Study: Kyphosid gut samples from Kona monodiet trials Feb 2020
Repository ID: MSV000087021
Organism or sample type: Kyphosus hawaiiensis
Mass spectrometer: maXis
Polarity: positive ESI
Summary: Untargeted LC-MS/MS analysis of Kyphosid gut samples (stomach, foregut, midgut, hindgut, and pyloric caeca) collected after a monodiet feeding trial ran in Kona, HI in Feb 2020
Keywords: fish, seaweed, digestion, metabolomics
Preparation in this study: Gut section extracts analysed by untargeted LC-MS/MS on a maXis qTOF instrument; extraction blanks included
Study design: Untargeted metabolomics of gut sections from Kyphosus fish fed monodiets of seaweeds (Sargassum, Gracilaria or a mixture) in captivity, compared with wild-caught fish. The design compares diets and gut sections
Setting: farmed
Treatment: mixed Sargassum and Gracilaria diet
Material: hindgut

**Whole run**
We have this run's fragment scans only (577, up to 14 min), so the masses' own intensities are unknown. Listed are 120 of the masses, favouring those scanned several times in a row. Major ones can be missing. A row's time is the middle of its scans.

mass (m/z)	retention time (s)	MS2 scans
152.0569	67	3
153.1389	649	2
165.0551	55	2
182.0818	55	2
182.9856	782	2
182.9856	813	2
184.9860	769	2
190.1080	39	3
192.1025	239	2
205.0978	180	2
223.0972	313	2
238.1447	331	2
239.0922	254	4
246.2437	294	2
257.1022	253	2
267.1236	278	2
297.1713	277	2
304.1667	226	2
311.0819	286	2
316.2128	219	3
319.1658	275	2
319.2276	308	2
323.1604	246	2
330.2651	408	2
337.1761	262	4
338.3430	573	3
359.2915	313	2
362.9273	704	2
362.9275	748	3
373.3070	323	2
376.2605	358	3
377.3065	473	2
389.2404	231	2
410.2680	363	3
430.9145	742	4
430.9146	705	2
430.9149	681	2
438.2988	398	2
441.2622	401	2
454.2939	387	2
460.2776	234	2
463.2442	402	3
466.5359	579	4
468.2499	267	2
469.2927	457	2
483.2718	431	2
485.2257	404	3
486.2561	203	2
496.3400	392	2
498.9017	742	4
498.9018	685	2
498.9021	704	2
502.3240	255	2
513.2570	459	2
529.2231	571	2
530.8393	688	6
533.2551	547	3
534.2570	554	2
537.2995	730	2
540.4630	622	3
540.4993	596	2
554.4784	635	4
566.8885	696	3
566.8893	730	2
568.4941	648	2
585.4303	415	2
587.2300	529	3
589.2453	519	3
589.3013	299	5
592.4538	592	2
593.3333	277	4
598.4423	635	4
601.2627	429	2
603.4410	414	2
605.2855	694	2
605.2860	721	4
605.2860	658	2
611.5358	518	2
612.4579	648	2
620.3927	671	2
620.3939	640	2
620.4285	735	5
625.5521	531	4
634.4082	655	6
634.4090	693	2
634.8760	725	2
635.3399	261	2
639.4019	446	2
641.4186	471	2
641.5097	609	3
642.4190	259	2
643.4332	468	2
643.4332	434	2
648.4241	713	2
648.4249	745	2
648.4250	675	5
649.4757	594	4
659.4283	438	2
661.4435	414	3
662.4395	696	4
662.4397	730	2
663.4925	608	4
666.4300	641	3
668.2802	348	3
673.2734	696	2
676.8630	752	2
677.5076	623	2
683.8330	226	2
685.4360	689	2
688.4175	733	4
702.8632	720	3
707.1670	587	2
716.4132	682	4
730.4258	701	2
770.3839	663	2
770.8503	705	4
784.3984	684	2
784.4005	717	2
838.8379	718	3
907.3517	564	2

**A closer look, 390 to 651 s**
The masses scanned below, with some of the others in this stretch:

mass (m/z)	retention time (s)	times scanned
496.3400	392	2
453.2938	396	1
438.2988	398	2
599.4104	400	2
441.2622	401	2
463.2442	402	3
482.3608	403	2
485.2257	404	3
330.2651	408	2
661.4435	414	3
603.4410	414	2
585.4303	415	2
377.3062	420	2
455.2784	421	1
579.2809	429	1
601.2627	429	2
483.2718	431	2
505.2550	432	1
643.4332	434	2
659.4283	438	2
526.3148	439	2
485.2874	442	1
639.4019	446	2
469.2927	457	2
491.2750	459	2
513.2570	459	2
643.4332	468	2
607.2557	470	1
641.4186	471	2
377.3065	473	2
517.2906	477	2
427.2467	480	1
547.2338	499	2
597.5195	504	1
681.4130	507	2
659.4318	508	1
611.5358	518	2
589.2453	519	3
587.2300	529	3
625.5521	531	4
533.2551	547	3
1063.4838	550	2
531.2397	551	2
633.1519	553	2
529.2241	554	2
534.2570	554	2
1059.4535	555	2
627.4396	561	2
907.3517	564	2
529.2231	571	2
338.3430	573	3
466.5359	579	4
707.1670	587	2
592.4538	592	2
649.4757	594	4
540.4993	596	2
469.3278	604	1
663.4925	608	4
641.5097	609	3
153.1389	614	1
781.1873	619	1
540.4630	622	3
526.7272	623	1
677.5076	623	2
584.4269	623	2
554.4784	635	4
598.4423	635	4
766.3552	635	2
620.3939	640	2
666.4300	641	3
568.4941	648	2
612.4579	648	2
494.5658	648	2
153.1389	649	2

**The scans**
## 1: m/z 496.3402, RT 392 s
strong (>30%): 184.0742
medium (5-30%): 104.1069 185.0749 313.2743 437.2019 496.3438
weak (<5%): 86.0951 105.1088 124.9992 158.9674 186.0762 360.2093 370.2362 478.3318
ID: Fragment formulas: 313.2743 C19H37O3+, 124.9992 C2H6O4P+, 104.1069 C5H14NO+. Lipid: LPC 16:0 (C24H50NO7P, [M+H]+).

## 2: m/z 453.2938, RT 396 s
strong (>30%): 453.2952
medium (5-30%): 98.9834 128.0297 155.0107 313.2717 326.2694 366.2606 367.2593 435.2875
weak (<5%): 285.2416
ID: Ion C22H42N2NaO6+, likely [M+Na]+ of C22H42N2O6; structure open. Another ion of the same compound would help confirm this. (p = 0.77)

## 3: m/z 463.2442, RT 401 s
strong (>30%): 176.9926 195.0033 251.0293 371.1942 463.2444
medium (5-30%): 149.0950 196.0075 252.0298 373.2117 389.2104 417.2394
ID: Assigned ions: 371.1942 C17H33NaO5P+, 251.0293 C6H13NaO7P+, 195.0033 C3H9NaO6P+, 176.9926 C3H7NaO5P+, 149.0950 C10H13O+. A weak lead: LPG O-14:1, C20H41O8P, [M+Na]+. (p = 0.61)

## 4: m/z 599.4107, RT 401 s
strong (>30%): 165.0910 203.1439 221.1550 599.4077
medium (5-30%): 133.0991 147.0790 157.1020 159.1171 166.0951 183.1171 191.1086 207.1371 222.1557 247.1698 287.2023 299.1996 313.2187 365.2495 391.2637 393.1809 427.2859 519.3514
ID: The ion is C40H55O4+. A better scan would help confirm this.

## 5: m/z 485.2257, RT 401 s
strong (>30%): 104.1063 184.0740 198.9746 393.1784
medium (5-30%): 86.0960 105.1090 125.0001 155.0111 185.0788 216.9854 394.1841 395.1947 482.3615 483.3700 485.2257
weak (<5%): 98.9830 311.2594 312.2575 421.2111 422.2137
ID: Comes out with scan 3, and the two masses fit one molecule, C20H41O8P, as [M+Na]+ there and [M+2Na-H]+ here. Without that clue: Small ions: 104.1063 C5H14NO+, 86.0960 C5H12N+. Commonly read as 104.1063 (choline), though other structures fit. No formula scored well. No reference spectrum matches.

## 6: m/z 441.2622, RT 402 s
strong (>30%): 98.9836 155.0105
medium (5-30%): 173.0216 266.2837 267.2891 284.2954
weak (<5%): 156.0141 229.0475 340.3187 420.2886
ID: Elutes with scan 3, and the two masses fit one molecule, C20H41O8P, as [M+Na]+ there and [M+H]+ here. Fragments: 173.0216 C3H10O6P+, 155.0105 C3H8O5P+, 98.9836 H4O4P+. A weak lead: LPG O-14:1, C20H41O8P, [M+H]+. (p = 0.55)

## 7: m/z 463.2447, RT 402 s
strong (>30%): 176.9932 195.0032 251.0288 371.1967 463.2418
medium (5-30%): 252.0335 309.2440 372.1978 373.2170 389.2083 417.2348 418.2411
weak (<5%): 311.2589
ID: Fragment formulas: 251.0288 C6H13NaO7P+, 176.9932 C3H7NaO5P+. A weak lead: LPG O-14:1, C20H41O8P, [M+Na]+. (p = 0.61)

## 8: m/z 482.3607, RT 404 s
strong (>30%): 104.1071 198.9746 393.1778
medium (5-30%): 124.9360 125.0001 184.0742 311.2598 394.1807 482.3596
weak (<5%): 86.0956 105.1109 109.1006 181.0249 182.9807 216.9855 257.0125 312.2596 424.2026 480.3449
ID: The ion is C24H53NO6P+. A better scan would help confirm this. Much of the strong signal is not assigned to this ion.

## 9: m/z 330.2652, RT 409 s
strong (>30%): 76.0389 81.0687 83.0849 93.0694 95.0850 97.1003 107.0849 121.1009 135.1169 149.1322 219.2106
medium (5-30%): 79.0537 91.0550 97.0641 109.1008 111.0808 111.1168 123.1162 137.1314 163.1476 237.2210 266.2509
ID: Fragment formulas: 135.1169 C10H15+, 121.1009 C9H13+, 97.1003 C7H13+, 76.0389 C2H6NO2+. Ion C18H36NO4+, likely [M+H]+ of C18H35NO4; structure open. (p = 0.99) Likely class: Carboxylic acids and derivatives.

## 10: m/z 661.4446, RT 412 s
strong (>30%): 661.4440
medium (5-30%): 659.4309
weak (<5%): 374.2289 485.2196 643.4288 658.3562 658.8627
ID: Best ion formula, uncertain: C40H62NaO6+. A better scan would help confirm this.

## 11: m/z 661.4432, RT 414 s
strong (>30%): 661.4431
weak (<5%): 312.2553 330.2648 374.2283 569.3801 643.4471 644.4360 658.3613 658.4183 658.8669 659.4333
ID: Best ion formula, uncertain: C40H62NaO6+. A better scan would help confirm this.

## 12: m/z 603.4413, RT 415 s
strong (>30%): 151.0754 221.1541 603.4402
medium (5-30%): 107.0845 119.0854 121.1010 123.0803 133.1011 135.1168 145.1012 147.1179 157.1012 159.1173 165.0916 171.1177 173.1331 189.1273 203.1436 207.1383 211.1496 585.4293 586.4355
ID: Neutral losses: H2O to 585.4293. Assigned ions: 221.1541 C14H21O2+, 207.1383 C13H19O2+, 165.0916 C10H13O2+, 151.0754 C9H11O2+. Best ion formula, uncertain: C40H59O4+. (p = 0.89) Likely class: Prenol lipids.

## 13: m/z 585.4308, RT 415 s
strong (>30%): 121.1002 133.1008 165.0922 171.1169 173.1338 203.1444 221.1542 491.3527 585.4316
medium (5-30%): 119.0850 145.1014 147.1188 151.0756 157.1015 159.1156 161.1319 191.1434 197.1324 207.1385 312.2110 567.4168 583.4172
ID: Neutral losses: H2O to 567.4168. Assigned product ions: 221.1542 C14H21O2+, 133.1008 C10H13+. Ion C40H57O3+, likely [M+H]+ of C40H56O3; structure open. (p = 0.85). Likely class: Prenol lipids.
Possible structures for C40H56O3 [M+H]+ (probability): Antheraxanthin, CC(C=CC=C(C)C=CC1=C(C)CC(O)CC1(C)C)=CC=CC=C(C)C=CC=C(C)C=CC12OC1(C)CC(O)CC2(C)C (0.16); capsanthin, CC(C=CC=C(C)C=CC(=O)C1(C)CC(O)CC1(C)C)=CC=CC=C(C)C=CC=C(C)C=CC1=C(C)CC(O)CC1(C)C (0.08); other (0.76)

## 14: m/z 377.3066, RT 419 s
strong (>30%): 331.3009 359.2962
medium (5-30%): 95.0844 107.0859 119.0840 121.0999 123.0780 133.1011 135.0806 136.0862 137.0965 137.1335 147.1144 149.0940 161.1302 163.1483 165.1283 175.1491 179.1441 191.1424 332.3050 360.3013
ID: Neutral losses: CH2O2 to 331.3009. Best ion formula, uncertain: C24H41O3+. A better scan would help confirm this.

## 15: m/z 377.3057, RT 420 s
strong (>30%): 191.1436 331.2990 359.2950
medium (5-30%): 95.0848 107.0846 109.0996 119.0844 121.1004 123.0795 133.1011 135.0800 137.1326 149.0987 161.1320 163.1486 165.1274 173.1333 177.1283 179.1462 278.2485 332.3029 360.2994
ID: Assigned product ions: 359.2950 C24H39O2+, 331.2990 C23H39O+, 191.1436 C13H19O+, 133.1011 C10H13+. The ion is C24H41O3+. (p = 0.99)

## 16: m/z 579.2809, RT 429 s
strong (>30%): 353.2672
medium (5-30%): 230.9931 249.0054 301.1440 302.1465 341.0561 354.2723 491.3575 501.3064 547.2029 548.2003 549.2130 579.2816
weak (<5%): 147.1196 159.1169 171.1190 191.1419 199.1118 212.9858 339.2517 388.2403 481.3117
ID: A weak lead: SQMG 16:0, C25H48O11S, [M+Na]+. A better scan would help confirm this. (p = 0.68)

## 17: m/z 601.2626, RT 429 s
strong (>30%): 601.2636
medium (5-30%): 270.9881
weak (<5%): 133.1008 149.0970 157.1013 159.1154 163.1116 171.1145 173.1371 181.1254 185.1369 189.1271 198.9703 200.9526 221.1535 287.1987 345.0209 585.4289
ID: Elutes with scan 16, and together they fit one molecule, C25H48O11S, as [M+Na]+ there and [M+2Na-H]+ here. From this scan alone: Peaks explained: 345.0209 C14H10NaO9+, 221.1535 C14H21O2+, 133.1008 C10H13+. Best ion formula, uncertain: C30H42NaO11+. (p = 0.74).
Possible structures for C30H42O11 [M+Na]+ (probability): C=C1C2CC(OC(C)=O)C3C4(C)C(OC(C)=O)CC(O)C(C)(C)C4C(OC(C)=O)C(OC(C)=O)C3(C2)C1OC(C)=O (0.08); C=C1C2CC(OC(C)=O)C3C4(C)C(OC(C)=O)CC(OC(C)=O)C(C)(C)C4C(OC(C)=O)C(OC(C)=O)C3(C2)C1O (0.05); C=C1C(OC(C)=O)CC(OC(C)=O)C(C)(C)C=CC(C)C(=O)C2(OC(C)=O)CC(C)C(OC(C)=O)C2C1OC(C)=O (0.03); other (0.84)

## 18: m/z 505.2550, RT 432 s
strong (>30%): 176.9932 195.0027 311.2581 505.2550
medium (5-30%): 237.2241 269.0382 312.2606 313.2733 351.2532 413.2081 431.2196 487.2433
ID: Fragments: 431.2196 C21H36O7P+, 413.2081 C21H34O6P+, 351.2532 C21H35O4+, 313.2733 C19H37O3+, 311.2581 C19H35O3+, 195.0027 C3H9NaO6P+. [M+Na]+ of LPG 16:1, C22H43O9P. (p = 0.95)

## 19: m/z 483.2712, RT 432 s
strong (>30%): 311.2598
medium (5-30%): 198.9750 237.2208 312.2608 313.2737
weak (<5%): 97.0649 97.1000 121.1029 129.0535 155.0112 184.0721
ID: Appears at about the same time as scan 18, and together they fit one molecule, C22H43O9P, as [M+Na]+ there and [M+H]+ here. So this ion is probably C22H44O9P+.

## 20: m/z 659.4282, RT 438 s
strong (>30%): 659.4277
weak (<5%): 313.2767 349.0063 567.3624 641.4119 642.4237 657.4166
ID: Best ion formula, uncertain: C40H60NaO6+. A better scan would help confirm this.

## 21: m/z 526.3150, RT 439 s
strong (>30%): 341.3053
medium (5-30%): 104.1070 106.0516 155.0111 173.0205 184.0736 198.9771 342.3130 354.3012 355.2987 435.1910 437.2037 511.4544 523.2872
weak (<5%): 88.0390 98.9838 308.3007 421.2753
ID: Fragment formulas: 354.3012 C21H40NO3+, 341.3053 C21H41O3+, 184.0736 C5H15NO4P+, 173.0205 C3H10O6P+, 155.0111 C3H8O5P+, 104.1070 C5H14NO+. A weak lead: LPS 18:0, C24H48NO9P, [M+H]+. (p = 0.51)

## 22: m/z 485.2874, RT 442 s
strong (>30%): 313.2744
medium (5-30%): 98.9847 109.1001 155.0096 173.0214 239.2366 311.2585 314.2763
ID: Peaks explained: 313.2744 C19H37O3+, 155.0096 C3H8O5P+. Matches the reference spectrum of LPG 16:0: C22H45O9P, ion [M+H]+. Class: lysophosphatidylglycerol.

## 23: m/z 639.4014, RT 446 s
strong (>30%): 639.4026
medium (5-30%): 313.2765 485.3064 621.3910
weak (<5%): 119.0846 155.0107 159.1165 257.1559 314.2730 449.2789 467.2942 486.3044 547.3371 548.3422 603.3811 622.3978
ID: Peaks explained: 621.3910 C40H54NaO4+, 547.3371 C33H48NaO5+, 485.3064 C33H41O3+, 467.2942 C33H39O2+. Ion C40H56NaO5+, likely [M+Na]+ of C40H56O5; structure open. (p = 0.94). Likely class: Prenol lipids.
Possible structures for C40H56O5 [M+Na]+ (probability): Fucoxanthinol, CC(C=C=C1C(C)(C)CC(O)CC1(C)O)=CC=CC(C)=CC=CC=C(C)C=CC=C(C)C(=O)CC12OC1(C)CC(O)CC2(C)C (0.29); Allenicmytiloxanthin, CC(C=C=C1C(C)(C)CC(O)CC1(C)O)=CC=CC(C)=CC=CC=C(C)C=CC=C(C)C(O)=CC(=O)C1(C)CC(O)CC1(C)C (0.03); other (0.68)

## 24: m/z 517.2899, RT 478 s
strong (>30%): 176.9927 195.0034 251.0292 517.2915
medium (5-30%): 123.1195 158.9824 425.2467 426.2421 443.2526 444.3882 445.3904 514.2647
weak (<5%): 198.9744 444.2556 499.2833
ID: Fragments: 425.2467 C23H38O5P+, 251.0292 C6H13NaO7P+, 195.0034 C3H9NaO6P+, 176.9927 C3H7NaO5P+. A weak lead: LPG O-18:2, C24H47O8P, [M+Na]+. (p = 0.65)

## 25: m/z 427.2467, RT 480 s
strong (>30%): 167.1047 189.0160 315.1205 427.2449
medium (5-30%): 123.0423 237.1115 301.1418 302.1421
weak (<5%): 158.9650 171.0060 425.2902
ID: Assigned ions: 315.1205 C16H20NaO5+, 189.0160 C8H6NaO4+. Ion C24H36NaO5+, likely [M+Na]+ of C24H36O5; structure open. (p = 0.96). Likely class: Benzene and substituted derivatives.
Possible structures for C24H36O5 [M+Na]+ (probability): CCCCC(CC)COC(=O)c1ccccc1C(=O)OCC(CC)CCC(C)=O (in silico) (0.08); 2-O-octanoyl 1-O-octyl benzene-1,2-dicarboxylate, CCCCCCCCOC(=O)c1ccccc1C(=O)OC(=O)CCCCCCC (0.05); other (0.87)

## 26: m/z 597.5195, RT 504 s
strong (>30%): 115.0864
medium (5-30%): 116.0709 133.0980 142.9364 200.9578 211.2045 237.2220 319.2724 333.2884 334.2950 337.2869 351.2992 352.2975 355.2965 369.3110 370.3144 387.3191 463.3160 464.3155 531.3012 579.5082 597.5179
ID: Assigned ions: 369.3110 C21H41N2O3+, 351.2992 C21H39N2O2+, 115.0864 C5H11N2O+. Ion C35H69N2O5+, likely [M+H]+ of C35H68N2O5; structure open. (p = 0.89). Likely class: Carboxylic acids and derivatives.
Possible structures for C35H68N2O5 [M+H]+ (probability): CCCCCCCCCCCCCC(=O)OC(CCCCCCCCCCCCC)CC(=O)NC(CCCN)C(=O)O (in silico) (0.12); other (0.88)

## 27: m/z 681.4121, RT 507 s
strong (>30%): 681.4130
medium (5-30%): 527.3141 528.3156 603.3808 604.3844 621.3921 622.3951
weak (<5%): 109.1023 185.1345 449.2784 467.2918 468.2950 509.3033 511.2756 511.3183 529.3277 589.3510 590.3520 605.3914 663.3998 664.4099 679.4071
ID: Neutral losses: H2O to 663.3998. Peaks explained: 663.3998 C42H56NaO5+, 529.3277 C33H46NaO4+. Likely Fucoxanthin, CC(=O)OC1CC(C)(C)C(=C=CC(C)=CC=CC(C)=CC=CC=C(C)C=CC=C(C)C(=O)CC23OC2(C)CC(O)CC3(C)C)C(C)(O)C1 (C42H58O6, [M+Na]+). (p = 0.80). Likely class: Prenol lipids.
Possible structures for C42H58O6 [M+Na]+ (probability): Fucoxanthin, CC(=O)OC1CC(C)(C)C(=C=CC(C)=CC=CC(C)=CC=CC=C(C)C=CC=C(C)C(=O)CC23OC2(C)CC(O)CC3(C)C)C(C)(O)C1 (0.80); CC(=O)OC1CC(C)(C)C2(C=CC(C)=CC=CC(C)=CC=CC=C(C)C=CC=C(C)C(=O)CC34OC3(C)CC(O)CC4(C)C)OC2(C)C1 (0.03); other (0.17)

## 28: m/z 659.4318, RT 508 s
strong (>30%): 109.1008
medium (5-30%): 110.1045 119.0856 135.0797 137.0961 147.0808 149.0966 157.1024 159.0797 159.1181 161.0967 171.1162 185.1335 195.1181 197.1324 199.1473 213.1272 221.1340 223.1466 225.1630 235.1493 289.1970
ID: Appears at about the same time as scan 27, and the two masses fit one molecule, C42H58O6, as [M+Na]+ there and [M+H]+ here. Peaks explained: 119.0856 C9H11+, 109.1008 C8H13+. Formula C42H58O6, ion [M+H]+. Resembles Fucoxanthin (CC(=O)OC1CC(C)(C)C(=C=CC(C)=CC=CC(C)=CC=CC=C(C)C=CC=C(C)C(=O)CC23OC2(C)CC(O)CC3(C)C)C(C)(O)C1) but not peak for peak; possibly an isomer. Belongs to Lipids and lipid-like molecules > Prenol lipids.

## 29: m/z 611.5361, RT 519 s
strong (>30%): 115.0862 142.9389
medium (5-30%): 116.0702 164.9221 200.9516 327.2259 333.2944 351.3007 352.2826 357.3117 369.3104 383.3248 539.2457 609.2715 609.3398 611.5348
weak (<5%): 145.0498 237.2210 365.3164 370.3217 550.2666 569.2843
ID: Fragment formulas: 369.3104 C21H41N2O3+, 115.0862 C5H11N2O+. Best ion formula, uncertain: C36H71N2O5+.

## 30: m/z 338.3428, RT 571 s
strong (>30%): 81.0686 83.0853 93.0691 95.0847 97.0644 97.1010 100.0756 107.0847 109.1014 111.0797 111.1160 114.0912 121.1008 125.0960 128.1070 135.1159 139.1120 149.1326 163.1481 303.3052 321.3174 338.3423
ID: Fragments: 149.1326 C11H17+, 135.1159 C10H15+, 121.1008 C9H13+, 97.1010 C7H13+, 95.0847 C7H11+, 83.0853 C6H11+. The ion is C22H44NO+. (p = 1.00) Likely class: Fatty Acyls.

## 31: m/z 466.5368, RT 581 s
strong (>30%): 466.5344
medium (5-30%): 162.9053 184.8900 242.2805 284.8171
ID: Best ion formula, uncertain: C32H68N+.

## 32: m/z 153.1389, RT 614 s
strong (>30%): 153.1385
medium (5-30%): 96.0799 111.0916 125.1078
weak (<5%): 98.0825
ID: Peaks explained: 125.1078 C7H13N2+, 111.0916 C6H11N2+, 96.0799 C6H10N+. The ion is C9H17N2+. (p = 1.00) Likely class: Azepanes.

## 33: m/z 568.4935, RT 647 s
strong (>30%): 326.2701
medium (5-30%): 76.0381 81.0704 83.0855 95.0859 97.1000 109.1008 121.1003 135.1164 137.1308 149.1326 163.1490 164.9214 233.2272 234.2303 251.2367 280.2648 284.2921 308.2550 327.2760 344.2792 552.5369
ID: Assigned ions: 326.2701 C19H36NO3+, 233.2272 C17H29+. [M+H]+ of C34H65NO5; a weak lead is CC(C)CCCCCCCCCCCC(=O)OC(CCCCCCCCCCCC(C)C)CC(=O)NCC(=O)O or something close to it. (p = 0.52). Likely class: Carboxylic acids and derivatives.
Possible structures for C34H65NO5 [M+H]+ (probability): CC(C)CCCCCCCCCCCC(=O)OC(CCCCCCCCCCCC(C)C)CC(=O)NCC(=O)O (0.41); other (0.59)

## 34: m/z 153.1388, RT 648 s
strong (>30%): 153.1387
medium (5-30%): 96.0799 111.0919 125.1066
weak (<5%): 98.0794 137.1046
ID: Fragments: 125.1066 C7H13N2+, 111.0919 C6H11N2+, 96.0799 C6H10N+. The ion is C9H17N2+. (p = 1.00) Likely class: Azepanes.

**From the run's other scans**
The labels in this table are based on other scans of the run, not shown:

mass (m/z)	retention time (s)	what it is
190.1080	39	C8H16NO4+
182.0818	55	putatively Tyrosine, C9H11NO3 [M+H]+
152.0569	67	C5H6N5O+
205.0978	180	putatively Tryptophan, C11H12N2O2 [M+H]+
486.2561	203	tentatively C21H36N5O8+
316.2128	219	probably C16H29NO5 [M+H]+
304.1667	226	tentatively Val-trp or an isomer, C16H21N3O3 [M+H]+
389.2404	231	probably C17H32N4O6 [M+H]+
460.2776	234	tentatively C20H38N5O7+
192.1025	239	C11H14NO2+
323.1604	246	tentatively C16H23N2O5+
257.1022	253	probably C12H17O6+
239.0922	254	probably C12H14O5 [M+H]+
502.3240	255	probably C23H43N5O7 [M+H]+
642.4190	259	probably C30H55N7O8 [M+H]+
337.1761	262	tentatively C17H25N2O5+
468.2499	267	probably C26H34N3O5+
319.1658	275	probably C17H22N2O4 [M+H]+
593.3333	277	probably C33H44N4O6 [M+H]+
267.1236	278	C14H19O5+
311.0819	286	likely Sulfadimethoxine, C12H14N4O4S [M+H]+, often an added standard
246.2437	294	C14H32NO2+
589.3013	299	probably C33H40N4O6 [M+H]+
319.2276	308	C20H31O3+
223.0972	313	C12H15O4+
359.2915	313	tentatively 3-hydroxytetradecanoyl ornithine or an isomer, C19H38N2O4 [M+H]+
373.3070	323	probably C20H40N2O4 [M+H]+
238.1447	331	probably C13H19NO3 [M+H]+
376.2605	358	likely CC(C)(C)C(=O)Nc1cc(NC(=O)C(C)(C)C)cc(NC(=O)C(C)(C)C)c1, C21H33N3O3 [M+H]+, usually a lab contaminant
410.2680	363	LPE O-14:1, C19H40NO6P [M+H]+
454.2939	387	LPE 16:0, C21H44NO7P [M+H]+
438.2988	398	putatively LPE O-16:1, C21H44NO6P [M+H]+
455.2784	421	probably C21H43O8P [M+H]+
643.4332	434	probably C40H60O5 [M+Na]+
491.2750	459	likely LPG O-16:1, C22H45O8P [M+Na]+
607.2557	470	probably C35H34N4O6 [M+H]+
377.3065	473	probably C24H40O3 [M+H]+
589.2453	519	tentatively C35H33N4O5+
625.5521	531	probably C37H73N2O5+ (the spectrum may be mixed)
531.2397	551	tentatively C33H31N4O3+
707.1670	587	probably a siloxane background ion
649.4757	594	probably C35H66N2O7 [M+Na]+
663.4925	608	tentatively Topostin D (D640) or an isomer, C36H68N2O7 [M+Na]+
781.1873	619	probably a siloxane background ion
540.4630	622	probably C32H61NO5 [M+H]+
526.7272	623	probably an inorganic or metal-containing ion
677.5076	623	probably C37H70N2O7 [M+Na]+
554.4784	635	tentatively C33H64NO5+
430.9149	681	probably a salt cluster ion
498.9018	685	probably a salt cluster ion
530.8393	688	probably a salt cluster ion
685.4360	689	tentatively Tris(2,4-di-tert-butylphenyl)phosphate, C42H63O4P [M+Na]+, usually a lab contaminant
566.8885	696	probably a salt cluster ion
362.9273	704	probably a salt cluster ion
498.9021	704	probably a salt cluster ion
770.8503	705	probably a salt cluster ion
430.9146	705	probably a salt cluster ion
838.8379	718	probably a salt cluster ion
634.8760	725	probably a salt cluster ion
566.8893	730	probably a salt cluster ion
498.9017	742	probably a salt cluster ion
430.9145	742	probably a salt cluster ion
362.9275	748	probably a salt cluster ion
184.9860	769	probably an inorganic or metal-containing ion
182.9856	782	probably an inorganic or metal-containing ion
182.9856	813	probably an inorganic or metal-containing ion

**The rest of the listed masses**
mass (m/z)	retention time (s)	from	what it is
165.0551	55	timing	probably [M+H-NH3]+ of the molecule that gives 182.0818 (putatively Tyrosine)
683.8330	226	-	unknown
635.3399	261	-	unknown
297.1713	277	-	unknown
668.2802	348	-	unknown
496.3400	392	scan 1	LPC 16:0, C24H50NO7P [M+H]+
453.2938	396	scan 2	probably C22H42N2O6 [M+Na]+
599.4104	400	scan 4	probably C40H55O4+
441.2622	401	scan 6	tentatively LPG O-14:1, C20H41O8P [M+H]+
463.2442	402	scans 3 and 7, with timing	probably [M+Na]+ of the molecule that gives 441.2622 (tentatively LPG O-14:1)
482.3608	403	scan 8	probably C24H53NO6P+ (the spectrum may be mixed)
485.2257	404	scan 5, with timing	probably [M+2Na-H]+ of the molecule that gives 441.2622 (tentatively LPG O-14:1)
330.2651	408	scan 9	probably C18H35NO4 [M+H]+
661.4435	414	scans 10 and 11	tentatively C40H62NaO6+
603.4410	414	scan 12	tentatively C40H59O4+
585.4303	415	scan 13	probably C40H56O3 [M+H]+
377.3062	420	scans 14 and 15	tentatively C24H41O3+
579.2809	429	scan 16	tentatively SQMG 16:0, C25H48O11S [M+Na]+
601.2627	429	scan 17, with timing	tentatively C30H42NaO11+, though it may just be [M+2Na-H]+ of the molecule that gives 579.2809 (tentatively SQMG 16:0)
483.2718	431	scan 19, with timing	probably [M+H]+ of the molecule that gives 505.2550 (LPG 16:1)
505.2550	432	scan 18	LPG 16:1, C22H43O9P [M+Na]+
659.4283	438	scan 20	tentatively C40H60NaO6+
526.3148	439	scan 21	tentatively LPS 18:0, C24H48NO9P [M+H]+
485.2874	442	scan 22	putatively LPG 16:0, C22H45O9P [M+H]+
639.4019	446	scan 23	probably C40H56O5 [M+Na]+
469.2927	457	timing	probably [M+H]+ of the molecule that gives 491.2750 (likely LPG O-16:1)
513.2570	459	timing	probably [M+2Na-H]+ of the molecule that gives 491.2750 (likely LPG O-16:1)
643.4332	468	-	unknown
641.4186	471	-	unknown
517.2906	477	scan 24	tentatively LPG O-18:2, C24H47O8P [M+Na]+
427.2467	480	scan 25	probably C24H36O5 [M+Na]+
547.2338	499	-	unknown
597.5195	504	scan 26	probably C35H68N2O5 [M+H]+
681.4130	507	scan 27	likely Fucoxanthin, C42H58O6 [M+Na]+
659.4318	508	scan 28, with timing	probably [M+H]+ of the molecule that gives 681.4130 (likely Fucoxanthin)
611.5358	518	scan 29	tentatively C36H71N2O5+
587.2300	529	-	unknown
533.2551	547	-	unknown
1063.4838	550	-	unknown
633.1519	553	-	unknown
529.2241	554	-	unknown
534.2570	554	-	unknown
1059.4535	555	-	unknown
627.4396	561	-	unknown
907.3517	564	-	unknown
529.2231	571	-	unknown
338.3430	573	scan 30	C22H44NO+
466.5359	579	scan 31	tentatively C32H68N+
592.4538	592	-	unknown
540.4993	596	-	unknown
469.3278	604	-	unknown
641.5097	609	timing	probably [M+H]+ of the molecule that gives 663.4925 (tentatively Topostin D (D640) or an isomer)
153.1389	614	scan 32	C9H17N2+
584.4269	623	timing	probably [M+2Na-H]+ of the molecule that gives 540.4630 (C32H61NO5)
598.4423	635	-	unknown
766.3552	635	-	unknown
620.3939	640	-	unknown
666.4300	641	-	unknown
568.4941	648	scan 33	tentatively CC(C)CCCCCCCCCCCC(=O)OC(CCCCCCCCCCCC(C)C)CC(=O)NCC(=O)O or an isomer, C34H65NO5 [M+H]+
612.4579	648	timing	probably [M+2Na-H]+ of the molecule that gives 568.4941 (C34H65NO5)
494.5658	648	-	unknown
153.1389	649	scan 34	C9H17N2+
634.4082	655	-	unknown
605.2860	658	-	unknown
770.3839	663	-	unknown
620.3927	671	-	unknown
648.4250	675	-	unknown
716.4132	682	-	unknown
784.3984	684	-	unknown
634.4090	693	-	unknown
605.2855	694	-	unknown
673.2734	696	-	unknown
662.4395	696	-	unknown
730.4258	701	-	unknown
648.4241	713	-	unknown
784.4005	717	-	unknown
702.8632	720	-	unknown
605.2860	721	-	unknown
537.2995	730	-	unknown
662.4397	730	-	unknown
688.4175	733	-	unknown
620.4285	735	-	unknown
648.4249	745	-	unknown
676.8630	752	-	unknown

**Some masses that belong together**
- At 55 s, 2 masses probably come from one molecule, putatively Tyrosine (C9H11NO3): 182.0818 [M+H]+ and 165.0551 [M+H-NH3]+.
- At 401 s, 3 masses probably come from one molecule, tentatively LPG O-14:1 (C20H41O8P): 441.2622 [M+H]+, 463.2442 [M+Na]+ and 485.2257 [M+2Na-H]+.
- At 432 s, 2 masses probably come from one molecule, LPG 16:1 (C22H43O9P): 505.2550 [M+Na]+ and 483.2718 [M+H]+.
- At 459 s, 3 masses probably come from one molecule, likely LPG O-16:1 (C22H45O8P): 491.2750 [M+Na]+, 469.2927 [M+H]+ and 513.2570 [M+2Na-H]+.
- At 507 s, 2 masses probably come from one molecule, likely Fucoxanthin (C42H58O6): 681.4130 [M+Na]+ and 659.4318 [M+H]+.
- At 608 s, 2 masses probably come from one molecule, tentatively Topostin D (D640) or an isomer (C36H68N2O7): 663.4925 [M+Na]+ and 641.5097 [M+H]+.
- At 622 s, 2 masses probably come from one molecule, C32H61NO5: 540.4630 [M+H]+ and 584.4269 [M+2Na-H]+.
- At 648 s, 2 masses probably come from one molecule, tentatively CC(C)CCCCCCCCCCCC(=O)OC(CCCCCCCCCCCC(C)C)CC(=O)NCC(=O)O or an isomer (C34H65NO5): 568.4941 [M+H]+ and 612.4579 [M+2Na-H]+.